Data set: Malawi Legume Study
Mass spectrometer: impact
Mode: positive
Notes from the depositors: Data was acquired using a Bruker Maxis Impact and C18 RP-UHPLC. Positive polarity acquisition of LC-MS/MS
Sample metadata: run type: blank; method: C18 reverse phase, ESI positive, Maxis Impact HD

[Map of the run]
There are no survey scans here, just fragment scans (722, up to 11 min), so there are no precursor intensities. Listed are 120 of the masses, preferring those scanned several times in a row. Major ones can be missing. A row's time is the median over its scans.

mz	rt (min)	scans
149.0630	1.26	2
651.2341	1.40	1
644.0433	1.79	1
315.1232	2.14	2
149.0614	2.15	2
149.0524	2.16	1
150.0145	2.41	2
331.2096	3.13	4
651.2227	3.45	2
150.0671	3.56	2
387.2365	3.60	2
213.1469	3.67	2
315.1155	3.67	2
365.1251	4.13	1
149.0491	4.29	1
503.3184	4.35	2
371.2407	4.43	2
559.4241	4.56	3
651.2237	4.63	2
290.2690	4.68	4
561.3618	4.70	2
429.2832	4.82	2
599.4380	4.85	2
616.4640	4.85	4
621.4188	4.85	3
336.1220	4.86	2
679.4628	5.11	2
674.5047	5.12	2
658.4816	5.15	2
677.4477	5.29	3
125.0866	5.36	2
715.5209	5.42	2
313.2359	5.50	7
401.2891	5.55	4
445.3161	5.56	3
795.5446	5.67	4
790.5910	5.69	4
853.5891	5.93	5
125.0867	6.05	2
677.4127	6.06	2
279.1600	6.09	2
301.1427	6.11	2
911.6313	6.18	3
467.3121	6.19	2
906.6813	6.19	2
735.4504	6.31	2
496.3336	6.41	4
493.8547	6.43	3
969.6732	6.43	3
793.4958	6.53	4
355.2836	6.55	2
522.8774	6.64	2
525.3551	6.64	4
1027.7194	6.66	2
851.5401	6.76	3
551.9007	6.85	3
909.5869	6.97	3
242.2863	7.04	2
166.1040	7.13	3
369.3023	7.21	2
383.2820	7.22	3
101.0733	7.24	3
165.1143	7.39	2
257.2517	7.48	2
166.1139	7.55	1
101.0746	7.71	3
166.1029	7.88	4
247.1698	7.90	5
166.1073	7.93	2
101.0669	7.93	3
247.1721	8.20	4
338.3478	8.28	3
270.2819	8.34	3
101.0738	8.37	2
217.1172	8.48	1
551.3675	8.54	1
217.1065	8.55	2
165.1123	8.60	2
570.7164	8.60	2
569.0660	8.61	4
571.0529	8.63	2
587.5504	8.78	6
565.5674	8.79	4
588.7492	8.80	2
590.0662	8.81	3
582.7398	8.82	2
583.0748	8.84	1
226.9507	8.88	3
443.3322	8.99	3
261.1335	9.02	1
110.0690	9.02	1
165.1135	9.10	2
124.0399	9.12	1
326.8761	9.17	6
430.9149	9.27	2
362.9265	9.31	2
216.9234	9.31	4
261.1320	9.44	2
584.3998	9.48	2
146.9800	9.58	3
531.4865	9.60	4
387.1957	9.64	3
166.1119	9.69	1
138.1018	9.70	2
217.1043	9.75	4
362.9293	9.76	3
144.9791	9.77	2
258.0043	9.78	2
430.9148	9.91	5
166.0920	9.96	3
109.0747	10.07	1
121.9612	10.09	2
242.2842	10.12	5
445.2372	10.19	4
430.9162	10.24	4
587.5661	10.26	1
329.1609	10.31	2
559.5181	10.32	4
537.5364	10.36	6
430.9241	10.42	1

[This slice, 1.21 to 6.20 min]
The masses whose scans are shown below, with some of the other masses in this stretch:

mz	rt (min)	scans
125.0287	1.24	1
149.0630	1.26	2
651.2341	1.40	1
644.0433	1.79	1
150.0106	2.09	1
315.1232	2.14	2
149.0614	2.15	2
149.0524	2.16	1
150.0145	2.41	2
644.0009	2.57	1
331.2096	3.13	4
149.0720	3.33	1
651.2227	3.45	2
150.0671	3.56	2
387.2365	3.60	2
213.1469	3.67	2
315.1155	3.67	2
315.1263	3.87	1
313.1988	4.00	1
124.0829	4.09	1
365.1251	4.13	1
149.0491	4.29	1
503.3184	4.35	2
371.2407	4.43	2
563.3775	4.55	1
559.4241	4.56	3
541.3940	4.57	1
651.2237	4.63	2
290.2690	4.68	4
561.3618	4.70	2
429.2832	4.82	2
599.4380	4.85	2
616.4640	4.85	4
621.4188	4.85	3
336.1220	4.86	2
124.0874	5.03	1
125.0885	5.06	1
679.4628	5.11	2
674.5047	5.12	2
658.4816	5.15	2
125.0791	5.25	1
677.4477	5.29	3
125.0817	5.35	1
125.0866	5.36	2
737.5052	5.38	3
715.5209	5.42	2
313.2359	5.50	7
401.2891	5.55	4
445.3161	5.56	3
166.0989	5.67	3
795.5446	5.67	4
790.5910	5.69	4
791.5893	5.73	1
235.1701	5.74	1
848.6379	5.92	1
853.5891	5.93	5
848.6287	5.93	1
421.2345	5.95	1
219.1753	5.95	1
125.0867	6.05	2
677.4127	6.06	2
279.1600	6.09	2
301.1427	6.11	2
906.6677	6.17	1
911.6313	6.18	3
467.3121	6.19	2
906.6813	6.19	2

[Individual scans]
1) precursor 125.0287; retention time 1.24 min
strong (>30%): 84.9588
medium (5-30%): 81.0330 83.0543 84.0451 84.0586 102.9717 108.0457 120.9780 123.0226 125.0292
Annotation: Unassigned.

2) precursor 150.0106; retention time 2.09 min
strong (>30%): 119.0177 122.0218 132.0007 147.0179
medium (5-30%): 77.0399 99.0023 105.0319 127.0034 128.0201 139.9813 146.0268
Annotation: Mass differences fit H2O to 132.0007.

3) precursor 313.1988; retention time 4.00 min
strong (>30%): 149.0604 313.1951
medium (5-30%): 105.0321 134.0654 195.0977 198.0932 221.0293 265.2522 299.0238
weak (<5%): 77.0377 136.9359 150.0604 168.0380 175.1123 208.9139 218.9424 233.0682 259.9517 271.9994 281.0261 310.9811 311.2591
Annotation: Best ion formula, uncertain: C17H29O5+. A better scan would help confirm this. Estimated probability 0.84.
Peaks:
- 77.0377 C6H5+
- 149.0604 C9H9O2+
Candidates for C17H28O5 [M+H]+, with the chance of each:
- Arteether, CCOC1OC2OC3(C)CCC4C(C)CCC(C1C)C24OO3: 18%
- 7-O-methylkoninginin D, CCCCCCC(O)C1CC(OC)C2=C(O1)C(O)CCC2=O: 3%
- something else: 79%

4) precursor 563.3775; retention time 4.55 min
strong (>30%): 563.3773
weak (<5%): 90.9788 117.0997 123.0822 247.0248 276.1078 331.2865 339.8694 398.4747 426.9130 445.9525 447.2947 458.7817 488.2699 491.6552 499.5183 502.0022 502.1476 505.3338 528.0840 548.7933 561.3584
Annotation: Ion formula C27H56NaO10+; adduct and structure open. Another ion of the same compound would help confirm this.

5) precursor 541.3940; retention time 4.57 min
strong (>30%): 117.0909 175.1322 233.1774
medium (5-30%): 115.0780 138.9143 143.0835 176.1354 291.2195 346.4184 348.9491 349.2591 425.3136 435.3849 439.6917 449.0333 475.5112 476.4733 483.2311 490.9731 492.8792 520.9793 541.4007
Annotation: Likely PPG (9), CC(O)COC(C)COC(C)COC(C)COC(C)COC(C)COC(C)COC(C)COC(C)CO (C27H56O10, [M+H]+). Estimated probability 0.83. Likely class: Organooxygen compounds.
Peaks:
- 117.0909 C6H13O2+
- 175.1322 C9H19O3+
- 349.2591 C18H37O6+ (C9H20O4 lost)
- 425.3136 C21H45O8+ (C6H12O2 lost)
- 541.4007 C27H57O10+ precursor
Candidates for C27H56O10 [M+H]+, with the chance of each:
- PPG (9), CC(O)COC(C)COC(C)COC(C)COC(C)COC(C)COC(C)COC(C)COC(C)CO: 83%
- something else: 17%

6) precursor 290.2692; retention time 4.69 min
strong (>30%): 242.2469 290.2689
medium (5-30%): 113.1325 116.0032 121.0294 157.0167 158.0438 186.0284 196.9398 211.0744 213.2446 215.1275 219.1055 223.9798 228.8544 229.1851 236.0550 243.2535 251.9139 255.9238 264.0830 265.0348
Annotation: Best ion formula, uncertain: C16H36NO3+.

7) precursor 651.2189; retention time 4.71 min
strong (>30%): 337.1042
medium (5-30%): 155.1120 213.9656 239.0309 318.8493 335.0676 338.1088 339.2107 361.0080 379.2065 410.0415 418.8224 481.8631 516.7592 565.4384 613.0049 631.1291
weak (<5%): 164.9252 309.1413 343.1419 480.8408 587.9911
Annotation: [2M+Na]+ of C18H18O5; best candidate, uncertain: Diethylene glycol dibenzoate, O=C(OCCOCCOC(=O)c1ccccc1)c1ccccc1. Another ion of the same compound would help confirm this. Estimated probability 0.68.
Peaks:
- 239.0309 C12H8NaO4+
- 335.0676 C21H12NaO3+
- 337.1042 C18H18NaO5+

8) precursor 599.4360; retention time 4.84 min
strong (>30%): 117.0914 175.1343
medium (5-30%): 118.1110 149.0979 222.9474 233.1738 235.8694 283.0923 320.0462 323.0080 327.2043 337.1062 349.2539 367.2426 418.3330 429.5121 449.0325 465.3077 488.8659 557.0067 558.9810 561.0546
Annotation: [M+H]+ of C30H62O11; best candidate, uncertain: PPG (10), CC(O)COC(C)COC(C)COC(C)COC(C)COC(C)COC(C)COC(C)COC(C)COC(C)CO. Estimated probability 0.52. Likely class: Organooxygen compounds.
Peaks:
- 117.0914 C6H13O2+
- 175.1343 C9H19O3+
- 233.1738 C12H25O4+
Candidates for C30H62O11 [M+H]+, with the chance of each:
- PPG (10), CC(O)COC(C)COC(C)COC(C)COC(C)COC(C)COC(C)COC(C)COC(C)COC(C)CO: 52%
- CC(O)COC(C)COC(C)COC(C)COC(C)COCC(C)OCC(C)OCC(C)OCC(C)OCC(C)O: 18%
- something else: 30%

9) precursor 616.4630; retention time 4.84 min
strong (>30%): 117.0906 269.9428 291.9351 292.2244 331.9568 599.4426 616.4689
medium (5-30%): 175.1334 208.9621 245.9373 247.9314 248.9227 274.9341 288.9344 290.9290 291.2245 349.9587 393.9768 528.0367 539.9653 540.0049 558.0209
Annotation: Elutes with scan 8, and together they fit one molecule, C30H62O11, as [M+H]+ there and [M+NH4]+ here. So this ion is probably C30H66NO11+.

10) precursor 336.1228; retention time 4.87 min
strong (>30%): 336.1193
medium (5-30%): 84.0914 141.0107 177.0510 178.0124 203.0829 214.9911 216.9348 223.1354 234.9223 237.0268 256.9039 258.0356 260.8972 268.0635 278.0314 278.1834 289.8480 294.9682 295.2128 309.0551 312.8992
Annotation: Ion formula C18H19NNaO4+; adduct and structure open. Another ion of the same compound would help confirm this.

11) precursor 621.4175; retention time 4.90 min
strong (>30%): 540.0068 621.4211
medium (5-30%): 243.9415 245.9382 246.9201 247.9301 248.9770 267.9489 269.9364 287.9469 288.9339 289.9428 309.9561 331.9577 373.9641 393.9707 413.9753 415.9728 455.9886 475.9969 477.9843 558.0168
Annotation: Appears at about the same time as scan 8, and the two masses fit one molecule, C30H62O11, as [M+H]+ there and [M+Na]+ here. The ion is then C30H62NaO11+.

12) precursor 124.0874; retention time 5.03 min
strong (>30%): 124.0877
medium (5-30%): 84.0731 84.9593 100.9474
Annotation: Best ion formula, uncertain: C6H10N3+.

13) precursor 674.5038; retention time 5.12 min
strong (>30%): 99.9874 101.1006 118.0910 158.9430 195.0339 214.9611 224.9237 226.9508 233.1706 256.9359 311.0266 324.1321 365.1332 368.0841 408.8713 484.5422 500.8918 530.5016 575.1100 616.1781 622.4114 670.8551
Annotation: Best ion formula, uncertain: C33H72NO12+. A better scan would help confirm this. Some main peaks are unassigned, so the spectrum may be mixed.

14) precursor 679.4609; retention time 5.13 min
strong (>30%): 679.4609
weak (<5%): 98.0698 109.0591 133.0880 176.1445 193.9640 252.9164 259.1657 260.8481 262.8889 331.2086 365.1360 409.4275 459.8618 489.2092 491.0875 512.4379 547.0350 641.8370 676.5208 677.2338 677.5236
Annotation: Best ion formula, uncertain: C33H68NaO12+. Another ion of the same compound would help confirm this.

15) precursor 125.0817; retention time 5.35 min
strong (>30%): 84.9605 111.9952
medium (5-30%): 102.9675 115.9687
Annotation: Best ion formula, uncertain: C5H9N4+. A better scan would help confirm this.

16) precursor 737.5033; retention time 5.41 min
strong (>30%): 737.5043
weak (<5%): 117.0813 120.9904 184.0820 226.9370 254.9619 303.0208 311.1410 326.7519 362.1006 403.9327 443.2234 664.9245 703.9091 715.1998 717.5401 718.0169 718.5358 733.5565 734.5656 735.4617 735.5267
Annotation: Ion formula C36H74NaO13+; adduct and structure open. Another ion of the same compound would help confirm this.

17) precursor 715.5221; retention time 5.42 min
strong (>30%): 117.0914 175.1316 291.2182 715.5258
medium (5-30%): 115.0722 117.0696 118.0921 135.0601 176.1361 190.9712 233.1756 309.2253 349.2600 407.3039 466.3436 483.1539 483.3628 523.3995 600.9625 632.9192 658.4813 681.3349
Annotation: [M+H]+ of C36H74O13; best candidate, uncertain: PPG (12), CC(O)COC(C)COC(C)COC(C)COC(C)COC(C)COC(C)COC(C)COC(C)COC(C)COC(C)COC(C)CO. Estimated probability 0.52. Likely class: Organooxygen compounds.
Peaks:
- 117.0696 C9H9+
- 117.0914 C6H13O2+
- 175.1316 C9H19O3+
- 233.1756 C12H25O4+
- 291.2182 C15H31O5+
- 309.2253 C15H33O6+
- 349.2600 C18H37O6+
- 407.3039 C21H43O7+
- 715.5258 C36H75O13+ precursor
Candidates for C36H74O13 [M+H]+, with the chance of each:
- PPG (12), CC(O)COC(C)COC(C)COC(C)COC(C)COC(C)COC(C)COC(C)COC(C)COC(C)COC(C)COC(C)CO: 52%
- something else: 48%

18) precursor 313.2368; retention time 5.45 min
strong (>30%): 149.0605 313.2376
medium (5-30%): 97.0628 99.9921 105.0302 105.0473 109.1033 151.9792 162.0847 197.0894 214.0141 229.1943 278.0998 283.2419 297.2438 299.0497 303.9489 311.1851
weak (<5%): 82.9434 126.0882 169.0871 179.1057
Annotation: Likely formula C18H32O4 ([M+H]+, ion C18H33O4+). A better scan would help confirm this. Estimated probability 0.71.
Peaks:
- 149.0605 C9H9O2+
- 169.0871 C9H13O3+ (C9H20O lost)
- 229.1943 C17H25+
- 313.2376 C18H33O4+ precursor

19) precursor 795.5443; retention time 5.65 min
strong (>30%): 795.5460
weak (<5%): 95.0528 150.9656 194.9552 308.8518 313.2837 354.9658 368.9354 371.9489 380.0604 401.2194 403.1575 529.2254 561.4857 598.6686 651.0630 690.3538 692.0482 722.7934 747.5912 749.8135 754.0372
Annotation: Best ion formula, uncertain: C39H80NaO14+. Another ion of the same compound would help confirm this.

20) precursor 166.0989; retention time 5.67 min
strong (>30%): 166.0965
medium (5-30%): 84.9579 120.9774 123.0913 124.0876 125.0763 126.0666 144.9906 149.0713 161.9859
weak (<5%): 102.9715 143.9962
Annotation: Best ion formula, uncertain: C8H12N3O+. A better scan would help confirm this. Estimated probability 0.64.
Peaks:
- 123.0913 C7H11N2+ (HNCO lost)
- 124.0876 C6H10N3+ (C2H2O lost)
- 126.0666 C5H8N3O+ (C3H4 lost)
- 149.0713 C8H9N2O+ (NH3 lost)
- 166.0965 C8H12N3O+ precursor

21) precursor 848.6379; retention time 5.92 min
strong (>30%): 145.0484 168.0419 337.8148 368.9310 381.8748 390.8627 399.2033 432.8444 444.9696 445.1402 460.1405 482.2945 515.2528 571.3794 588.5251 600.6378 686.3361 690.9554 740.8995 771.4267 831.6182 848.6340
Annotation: Best ion formula, uncertain: C42H90NO15+. Another ion of the same compound would help confirm this.

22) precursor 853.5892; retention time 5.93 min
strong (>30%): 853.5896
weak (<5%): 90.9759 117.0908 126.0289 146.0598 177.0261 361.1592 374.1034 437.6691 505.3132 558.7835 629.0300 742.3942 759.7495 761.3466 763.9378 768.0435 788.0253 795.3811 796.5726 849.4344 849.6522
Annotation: Ion formula C42H86NaO15+; adduct and structure open. Another ion of the same compound would help confirm this.

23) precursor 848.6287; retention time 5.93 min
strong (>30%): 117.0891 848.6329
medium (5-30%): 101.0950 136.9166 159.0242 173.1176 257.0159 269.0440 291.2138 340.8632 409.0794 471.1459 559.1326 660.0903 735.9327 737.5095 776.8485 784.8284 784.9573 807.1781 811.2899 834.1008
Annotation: Best ion formula, uncertain: C42H90NO15+. Another ion of the same compound would help confirm this. Some main peaks are unassigned, so the spectrum may be mixed.

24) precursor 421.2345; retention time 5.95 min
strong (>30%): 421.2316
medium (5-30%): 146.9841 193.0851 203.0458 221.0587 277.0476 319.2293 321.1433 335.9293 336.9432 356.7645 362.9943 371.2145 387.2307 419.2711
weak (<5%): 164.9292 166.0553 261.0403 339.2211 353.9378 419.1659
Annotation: Likely Tri(butoxyethyl)phosphate, CCCCOCCOP(=O)(OCCOCCCC)OCCOCCCC (C18H39O7P, [M+Na]+).

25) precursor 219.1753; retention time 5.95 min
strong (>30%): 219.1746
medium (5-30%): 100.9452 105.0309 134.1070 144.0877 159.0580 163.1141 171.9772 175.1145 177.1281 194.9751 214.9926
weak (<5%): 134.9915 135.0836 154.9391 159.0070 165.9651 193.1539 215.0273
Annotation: Best ion formula, uncertain: C15H23O+. A better scan would help confirm this.

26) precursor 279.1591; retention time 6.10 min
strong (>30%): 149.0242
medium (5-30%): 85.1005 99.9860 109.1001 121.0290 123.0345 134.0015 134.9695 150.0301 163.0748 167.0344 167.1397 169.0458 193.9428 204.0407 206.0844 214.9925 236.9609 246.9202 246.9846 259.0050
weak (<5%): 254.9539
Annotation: Likely formula C16H22O4 ([M+H]+, ion C16H23O4+). Estimated probability 0.95. Likely class: Benzene and substituted derivatives.
Peaks:
- 85.1005 C6H13+ (C10H10O4 lost)
- 109.1001 C8H13+ (C8H10O4 lost)
- 121.0290 C7H5O2+ (C9H18O2 lost)
- 149.0242 C8H5O3+ (C8H18O lost)
- 163.0748 C10H11O2+ (C6H12O2 lost)
- 167.0344 C8H7O4+ (C8H16 lost)
Candidates for C16H22O4 [M+H]+, with the chance of each:
- Octyl hydrogen phthalate, CCCCCCCCOC(=O)c1ccccc1C(=O)O: 16%
- Diisobutyl phthalate, CC(C)COC(=O)c1ccccc1C(=O)OCC(C)C: 4%
- di-sec-butyl phthalate, CCC(C)OC(=O)c1ccccc1C(=O)OC(C)CC: 4%
- something else: 76%

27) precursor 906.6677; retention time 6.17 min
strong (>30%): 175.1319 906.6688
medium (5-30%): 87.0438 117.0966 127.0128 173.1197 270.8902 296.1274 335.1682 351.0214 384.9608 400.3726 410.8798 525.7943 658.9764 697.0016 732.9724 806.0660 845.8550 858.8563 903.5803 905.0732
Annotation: Best ion formula, uncertain: C45H96NO16+. Another ion of the same compound would help confirm this. Some main peaks are unassigned, so the spectrum may be mixed.

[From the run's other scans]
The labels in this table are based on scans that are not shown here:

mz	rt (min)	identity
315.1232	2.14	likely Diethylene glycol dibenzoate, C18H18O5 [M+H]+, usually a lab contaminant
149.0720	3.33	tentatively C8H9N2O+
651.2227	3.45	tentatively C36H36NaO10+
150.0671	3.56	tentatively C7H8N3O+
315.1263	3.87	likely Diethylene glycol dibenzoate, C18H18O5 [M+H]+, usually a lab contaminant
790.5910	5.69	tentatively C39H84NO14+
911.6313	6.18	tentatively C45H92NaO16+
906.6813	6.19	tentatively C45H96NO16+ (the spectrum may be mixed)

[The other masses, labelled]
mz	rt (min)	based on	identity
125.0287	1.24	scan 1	unlabelled
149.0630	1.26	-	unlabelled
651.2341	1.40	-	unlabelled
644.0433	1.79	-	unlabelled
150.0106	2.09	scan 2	unlabelled
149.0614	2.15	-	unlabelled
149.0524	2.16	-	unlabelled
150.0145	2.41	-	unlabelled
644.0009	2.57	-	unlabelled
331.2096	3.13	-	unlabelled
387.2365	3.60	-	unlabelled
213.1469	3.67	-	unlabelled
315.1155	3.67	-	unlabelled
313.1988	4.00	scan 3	tentatively C17H29O5+
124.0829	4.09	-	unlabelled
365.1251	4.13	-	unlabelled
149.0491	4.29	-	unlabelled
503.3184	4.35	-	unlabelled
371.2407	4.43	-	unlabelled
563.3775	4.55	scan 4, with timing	probably [M+Na]+ of the molecule that gives 541.3940 (likely PPG (9)), usually a lab contaminant
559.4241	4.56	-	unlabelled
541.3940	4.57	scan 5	likely PPG (9), C27H56O10 [M+H]+, usually a lab contaminant
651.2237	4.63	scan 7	tentatively Diethylene glycol dibenzoate, C18H18O5 [2M+Na]+, usually a lab contaminant
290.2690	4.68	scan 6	tentatively C16H36NO3+
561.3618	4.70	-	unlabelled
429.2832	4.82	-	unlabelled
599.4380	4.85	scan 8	tentatively PPG (10), C30H62O11 [M+H]+, usually a lab contaminant
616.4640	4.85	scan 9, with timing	probably [M+NH4]+ of the molecule that gives 599.4380 (tentatively PPG (10)), usually a lab contaminant
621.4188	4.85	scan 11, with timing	probably [M+Na]+ of the molecule that gives 599.4380 (tentatively PPG (10)), usually a lab contaminant
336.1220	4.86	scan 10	probably C18H19NNaO4+
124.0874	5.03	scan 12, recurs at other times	tentatively C6H10N3+ (perhaps background, or a peak's tail)
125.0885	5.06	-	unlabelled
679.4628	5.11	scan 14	tentatively C33H68NaO12+
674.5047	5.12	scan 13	tentatively C33H72NO12+ (the spectrum may be mixed)
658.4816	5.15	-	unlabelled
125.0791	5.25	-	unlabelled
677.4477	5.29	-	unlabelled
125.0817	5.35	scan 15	tentatively C5H9N4+
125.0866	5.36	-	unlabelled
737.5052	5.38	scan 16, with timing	probably [M+Na]+ of the molecule that gives 715.5209 (tentatively PPG (12)), usually a lab contaminant
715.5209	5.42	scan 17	tentatively PPG (12), C36H74O13 [M+H]+, usually a lab contaminant
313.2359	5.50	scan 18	probably C18H32O4 [M+H]+
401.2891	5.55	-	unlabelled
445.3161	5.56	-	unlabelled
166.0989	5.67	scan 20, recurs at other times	tentatively C8H12N3O+ (perhaps background, or a peak's tail)
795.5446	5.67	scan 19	tentatively C39H80NaO14+
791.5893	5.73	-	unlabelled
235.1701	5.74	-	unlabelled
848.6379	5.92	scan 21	tentatively C42H90NO15+
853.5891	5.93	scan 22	probably C42H86NaO15+
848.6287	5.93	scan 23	tentatively C42H90NO15+ (the spectrum may be mixed)
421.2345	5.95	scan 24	likely Tri(butoxyethyl)phosphate, C18H39O7P [M+Na]+, usually a lab contaminant
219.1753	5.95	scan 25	tentatively C15H23O+
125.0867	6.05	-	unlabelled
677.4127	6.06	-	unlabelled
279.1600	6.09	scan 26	probably C16H22O4 [M+H]+
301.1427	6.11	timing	probably [M+Na]+ of the molecule that gives 279.1600 (C16H22O4)
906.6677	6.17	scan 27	tentatively C45H96NO16+ (the spectrum may be mixed)
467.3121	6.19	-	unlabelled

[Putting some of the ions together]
- At 4.57 min, 2 masses probably come from one molecule, likely PPG (9) (C27H56O10), usually a lab contaminant: 541.3940 [M+H]+ and 563.3775 [M+Na]+.
- At 4.85 min, 3 masses probably come from one molecule, tentatively PPG (10) (C30H62O11), usually a lab contaminant: 599.4380 [M+H]+, 621.4188 [M+Na]+ and 616.4640 [M+NH4]+.
- At 5.42 min, 2 masses probably come from one molecule, tentatively PPG (12) (C36H74O13), usually a lab contaminant: 715.5209 [M+H]+ and 737.5052 [M+Na]+.
- At 6.09 min, 2 masses probably come from one molecule, C16H22O4: 279.1600 [M+H]+ and 301.1427 [M+Na]+.